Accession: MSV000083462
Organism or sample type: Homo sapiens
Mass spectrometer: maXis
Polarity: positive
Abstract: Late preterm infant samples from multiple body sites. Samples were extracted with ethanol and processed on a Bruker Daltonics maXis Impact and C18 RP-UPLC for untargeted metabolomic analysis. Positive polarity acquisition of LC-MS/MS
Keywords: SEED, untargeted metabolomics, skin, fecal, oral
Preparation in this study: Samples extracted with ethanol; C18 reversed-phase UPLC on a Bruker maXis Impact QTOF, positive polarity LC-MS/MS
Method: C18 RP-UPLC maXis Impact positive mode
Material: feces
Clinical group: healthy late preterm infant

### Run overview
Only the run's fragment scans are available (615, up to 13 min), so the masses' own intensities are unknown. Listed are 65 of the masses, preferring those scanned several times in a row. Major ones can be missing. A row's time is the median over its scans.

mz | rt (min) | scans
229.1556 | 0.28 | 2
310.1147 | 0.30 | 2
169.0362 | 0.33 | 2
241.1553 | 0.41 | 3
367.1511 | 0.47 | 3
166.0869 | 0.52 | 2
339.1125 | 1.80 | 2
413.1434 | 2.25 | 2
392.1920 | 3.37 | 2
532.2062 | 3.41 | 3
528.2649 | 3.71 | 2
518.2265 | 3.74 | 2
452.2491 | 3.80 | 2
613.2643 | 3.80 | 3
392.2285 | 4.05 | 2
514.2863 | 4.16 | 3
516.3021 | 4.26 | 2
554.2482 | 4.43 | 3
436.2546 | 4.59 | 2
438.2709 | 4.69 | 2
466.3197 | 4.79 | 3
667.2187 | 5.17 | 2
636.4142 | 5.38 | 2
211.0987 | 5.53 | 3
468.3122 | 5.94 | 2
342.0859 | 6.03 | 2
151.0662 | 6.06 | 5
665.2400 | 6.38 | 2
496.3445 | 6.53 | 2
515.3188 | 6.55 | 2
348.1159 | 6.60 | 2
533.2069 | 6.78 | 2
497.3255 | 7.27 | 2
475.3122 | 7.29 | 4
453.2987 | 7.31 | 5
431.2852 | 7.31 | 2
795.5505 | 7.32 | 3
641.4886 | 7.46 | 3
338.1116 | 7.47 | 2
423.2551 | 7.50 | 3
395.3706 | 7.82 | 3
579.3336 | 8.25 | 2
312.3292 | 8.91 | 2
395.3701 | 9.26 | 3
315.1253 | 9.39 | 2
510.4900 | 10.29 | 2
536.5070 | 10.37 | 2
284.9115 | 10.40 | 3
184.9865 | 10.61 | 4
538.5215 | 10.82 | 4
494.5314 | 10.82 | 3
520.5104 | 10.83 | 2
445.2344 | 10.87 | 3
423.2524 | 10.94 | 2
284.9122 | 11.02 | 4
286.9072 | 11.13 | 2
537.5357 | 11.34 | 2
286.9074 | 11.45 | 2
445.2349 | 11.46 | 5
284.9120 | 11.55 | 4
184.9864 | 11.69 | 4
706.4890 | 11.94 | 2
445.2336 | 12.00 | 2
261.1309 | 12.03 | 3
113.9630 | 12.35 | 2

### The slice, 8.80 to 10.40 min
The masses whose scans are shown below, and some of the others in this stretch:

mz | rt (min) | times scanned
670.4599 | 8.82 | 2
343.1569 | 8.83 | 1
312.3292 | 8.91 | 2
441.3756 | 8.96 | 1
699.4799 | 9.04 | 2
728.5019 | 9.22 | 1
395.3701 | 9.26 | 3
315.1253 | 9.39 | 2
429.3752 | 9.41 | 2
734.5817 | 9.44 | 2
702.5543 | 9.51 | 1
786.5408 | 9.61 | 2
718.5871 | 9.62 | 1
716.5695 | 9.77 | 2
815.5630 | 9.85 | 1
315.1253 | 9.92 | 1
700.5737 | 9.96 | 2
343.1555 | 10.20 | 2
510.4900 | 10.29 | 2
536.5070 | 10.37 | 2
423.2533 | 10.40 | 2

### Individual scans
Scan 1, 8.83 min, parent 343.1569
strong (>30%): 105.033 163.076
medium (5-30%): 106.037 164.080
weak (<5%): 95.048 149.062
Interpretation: Tentatively Di(propylene glycol) dibenzoate, CC(COCC(C)OC(=O)c1ccccc1)OC(=O)c1ccccc1 (C20H22O5, [M+H]+). Likely class: Benzene and substituted derivatives.
Structure candidates for C20H22O5 [M+H]+, most likely first: Di(propylene glycol) dibenzoate, CC(COCC(C)OC(=O)c1ccccc1)OC(=O)c1ccccc1, p=0.61; 2-(2-benzoyloxypropoxy)propyl benzoate, CC(COC(=O)c1ccccc1)OCC(C)OC(=O)c1ccccc1, p=0.11; 3-(3-benzoyloxypropoxy)propyl benzoate, O=C(OCCCOCCCOC(=O)c1ccccc1)c1ccccc1, p=0.10; 2-(1-benzoyloxypropan-2-yloxy)propyl benzoate, CC(COC(=O)c1ccccc1)OC(C)COC(=O)c1ccccc1, p=0.09; something else, p=0.09
Peaks: 163.076 C10H11O2+; 105.033 C7H5O+

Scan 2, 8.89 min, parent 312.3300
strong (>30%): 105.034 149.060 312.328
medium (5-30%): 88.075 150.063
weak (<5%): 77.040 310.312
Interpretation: The ion is C20H42NO+. A better scan would help confirm this. Some main peaks are unassigned, so the spectrum may be mixed.

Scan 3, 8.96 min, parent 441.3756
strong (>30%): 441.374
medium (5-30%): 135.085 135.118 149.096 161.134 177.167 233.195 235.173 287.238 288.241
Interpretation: The ion is C30H49O2+. A better scan would help confirm this.

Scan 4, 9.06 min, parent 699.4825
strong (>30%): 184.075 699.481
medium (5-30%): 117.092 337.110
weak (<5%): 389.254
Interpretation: Ion formula probably C38H69NO8P+. What was isolated is the M+1 isotope of that ion.

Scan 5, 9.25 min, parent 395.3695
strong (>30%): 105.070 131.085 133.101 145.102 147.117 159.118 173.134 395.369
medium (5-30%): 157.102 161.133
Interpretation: C29H47+; most likely C29H50O2 as [M+H-2H2O]+. No structure assigned. Likely class: Steroids and steroid derivatives.
Peaks: 395.369 C29H47+ (precursor); 161.133 C12H17+; 159.118 C12H15+; 157.102 C12H13+; 147.117 C11H15+; 145.102 C11H13+; 133.101 C10H13+; 131.085 C10H11+; 105.070 C8H9+

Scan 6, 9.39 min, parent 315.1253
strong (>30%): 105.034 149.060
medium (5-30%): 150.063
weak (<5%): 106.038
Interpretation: Likely Diethylene glycol dibenzoate, O=C(OCCOCCOC(=O)c1ccccc1)c1ccccc1 or a close isomer (C18H18O5, [M+H]+).
Structure candidates for C18H18O5 [M+H]+, most likely first: Diethylene glycol dibenzoate, O=C(OCCOCCOC(=O)c1ccccc1)c1ccccc1, p=0.42; something else, p=0.58
Peaks: 149.060 C9H9O2+; 105.034 C7H5O+

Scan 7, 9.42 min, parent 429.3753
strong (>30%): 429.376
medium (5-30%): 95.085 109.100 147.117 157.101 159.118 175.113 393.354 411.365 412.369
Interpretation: [M+H]+ of C29H48O2; a weak lead is CCC(CCC(C)C1CCC2C3C(=O)C=C4CC(O)CCC4(C)C3CCC12C)C(C)C or something close to it. Likely class: Steroids and steroid derivatives.
Structure candidates for C29H48O2 [M+H]+, most likely first: CCC(CCC(C)C1CCC2C3C(=O)C=C4CC(O)CCC4(C)C3CCC12C)C(C)C, p=0.24; 6alpha-hydroxystigmast-4-en-3-one, CCC(CCC(C)C1CCC2C3CC(O)C4=CC(=O)CCC4(C)C3CCC12C)C(C)C, p=0.10; CCC(CCC(C)C1CCC2C3C(C=O)=C4CC(O)CCC4(C)C3CCC12C)C(C)C, p=0.05; something else, p=0.61
Peaks: 429.376 C29H49O2+ (precursor); 411.365 C29H47O+ (loss of H2O); 393.354 C29H45+ (loss of 2 H2O); 175.113 C12H15O+; 159.118 C12H15+; 157.101 C12H13+; 147.117 C11H15+; 95.085 C7H11+

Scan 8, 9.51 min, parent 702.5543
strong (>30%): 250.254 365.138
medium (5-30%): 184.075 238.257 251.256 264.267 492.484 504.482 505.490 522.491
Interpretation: The ion is C39H76NO9+.
Peaks: 522.491 C33H64NO3+; 504.482 C33H62NO2+; 264.267 C18H34N+; 250.254 C17H32N+; 184.075 C12H10NO+

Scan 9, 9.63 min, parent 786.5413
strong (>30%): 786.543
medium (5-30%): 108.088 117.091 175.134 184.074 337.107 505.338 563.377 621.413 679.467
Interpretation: Ion formula probably C44H78NNaO7P+. This ion alone may not settle the call.
Peaks: 786.543 C44H78NNaO7P+ (precursor); 175.134 C9H19O3+; 117.091 C6H13O2+

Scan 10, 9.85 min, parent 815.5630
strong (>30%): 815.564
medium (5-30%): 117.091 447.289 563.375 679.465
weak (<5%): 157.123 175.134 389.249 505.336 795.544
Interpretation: Ion formula probably C46H81NaO8P+. This ion alone may not settle the call.
Peaks: 815.564 C46H81NaO8P+ (precursor); 175.134 C9H19O3+; 157.123 C9H17O2+; 117.091 C6H13O2+

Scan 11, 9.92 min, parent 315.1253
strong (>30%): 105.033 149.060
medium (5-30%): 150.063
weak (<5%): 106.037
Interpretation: Likely Diethylene glycol dibenzoate, O=C(OCCOCCOC(=O)c1ccccc1)c1ccccc1 or a close isomer (C18H18O5, [M+H]+).
Structure candidates for C18H18O5 [M+H]+, most likely first: Diethylene glycol dibenzoate, O=C(OCCOCCOC(=O)c1ccccc1)c1ccccc1, p=0.42; something else, p=0.58
Peaks: 149.060 C9H9O2+; 105.033 C7H5O+

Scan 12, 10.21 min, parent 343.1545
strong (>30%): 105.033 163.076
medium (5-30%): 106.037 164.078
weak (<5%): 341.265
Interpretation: Tentatively Di(propylene glycol) dibenzoate, CC(COCC(C)OC(=O)c1ccccc1)OC(=O)c1ccccc1 (C20H22O5, [M+H]+).
Structure candidates for C20H22O5 [M+H]+, most likely first: Di(propylene glycol) dibenzoate, CC(COCC(C)OC(=O)c1ccccc1)OC(=O)c1ccccc1, p=0.61; 2-(2-benzoyloxypropoxy)propyl benzoate, CC(COC(=O)c1ccccc1)OCC(C)OC(=O)c1ccccc1, p=0.11; 3-(3-benzoyloxypropoxy)propyl benzoate, O=C(OCCCOCCCOC(=O)c1ccccc1)c1ccccc1, p=0.10; 2-(1-benzoyloxypropan-2-yloxy)propyl benzoate, CC(COC(=O)c1ccccc1)OC(C)COC(=O)c1ccccc1, p=0.09; something else, p=0.09
Peaks: 163.076 C10H11O2+; 105.033 C7H5O+

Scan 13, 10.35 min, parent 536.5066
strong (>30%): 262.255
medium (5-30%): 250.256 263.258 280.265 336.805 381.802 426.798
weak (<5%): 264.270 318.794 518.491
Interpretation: C34H66NO3+; most likely C34H65NO3 as [M+H]+. No structure assigned. A better scan would help confirm this.
Peaks: 280.265 C18H34NO+; 264.270 C18H34N+; 262.255 C18H32N+

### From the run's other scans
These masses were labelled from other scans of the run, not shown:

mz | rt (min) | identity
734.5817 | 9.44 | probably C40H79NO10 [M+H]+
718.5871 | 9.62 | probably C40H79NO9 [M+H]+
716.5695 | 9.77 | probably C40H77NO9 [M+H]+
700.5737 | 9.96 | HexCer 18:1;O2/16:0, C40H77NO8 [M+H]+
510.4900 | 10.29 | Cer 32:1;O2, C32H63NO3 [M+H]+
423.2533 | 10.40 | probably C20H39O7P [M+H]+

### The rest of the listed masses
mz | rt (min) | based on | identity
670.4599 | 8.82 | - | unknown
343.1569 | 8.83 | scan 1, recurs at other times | tentatively Di(propylene glycol) dibenzoate, C20H22O5 [M+H]+, usually a lab contaminant (perhaps background, or a peak's tail)
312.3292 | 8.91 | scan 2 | probably C20H42NO+ (the spectrum may be mixed)
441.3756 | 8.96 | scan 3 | probably C30H49O2+
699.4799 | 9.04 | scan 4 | perhaps an isotope peak of C38H69NO8P+
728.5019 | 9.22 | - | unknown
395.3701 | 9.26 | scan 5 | probably C29H50O2 [M+H-2H2O]+
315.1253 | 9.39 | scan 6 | likely Diethylene glycol dibenzoate or an isomer, C18H18O5 [M+H]+, usually a lab contaminant
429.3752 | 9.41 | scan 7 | tentatively CCC(CCC(C)C1CCC2C3C(=O)C=C4CC(O)CCC4(C)C3CCC12C)C(C)C or an isomer, C29H48O2 [M+H]+
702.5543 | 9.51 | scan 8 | C39H76NO9+
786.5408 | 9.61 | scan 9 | tentatively C44H78NNaO7P+
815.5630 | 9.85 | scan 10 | tentatively C46H81NaO8P+
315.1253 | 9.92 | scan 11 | likely Diethylene glycol dibenzoate or an isomer, C18H18O5 [M+H]+, usually a lab contaminant
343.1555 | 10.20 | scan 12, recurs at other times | tentatively Di(propylene glycol) dibenzoate, C20H22O5 [M+H]+, usually a lab contaminant (perhaps background, or a peak's tail)
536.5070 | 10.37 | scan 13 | probably C34H65NO3 [M+H]+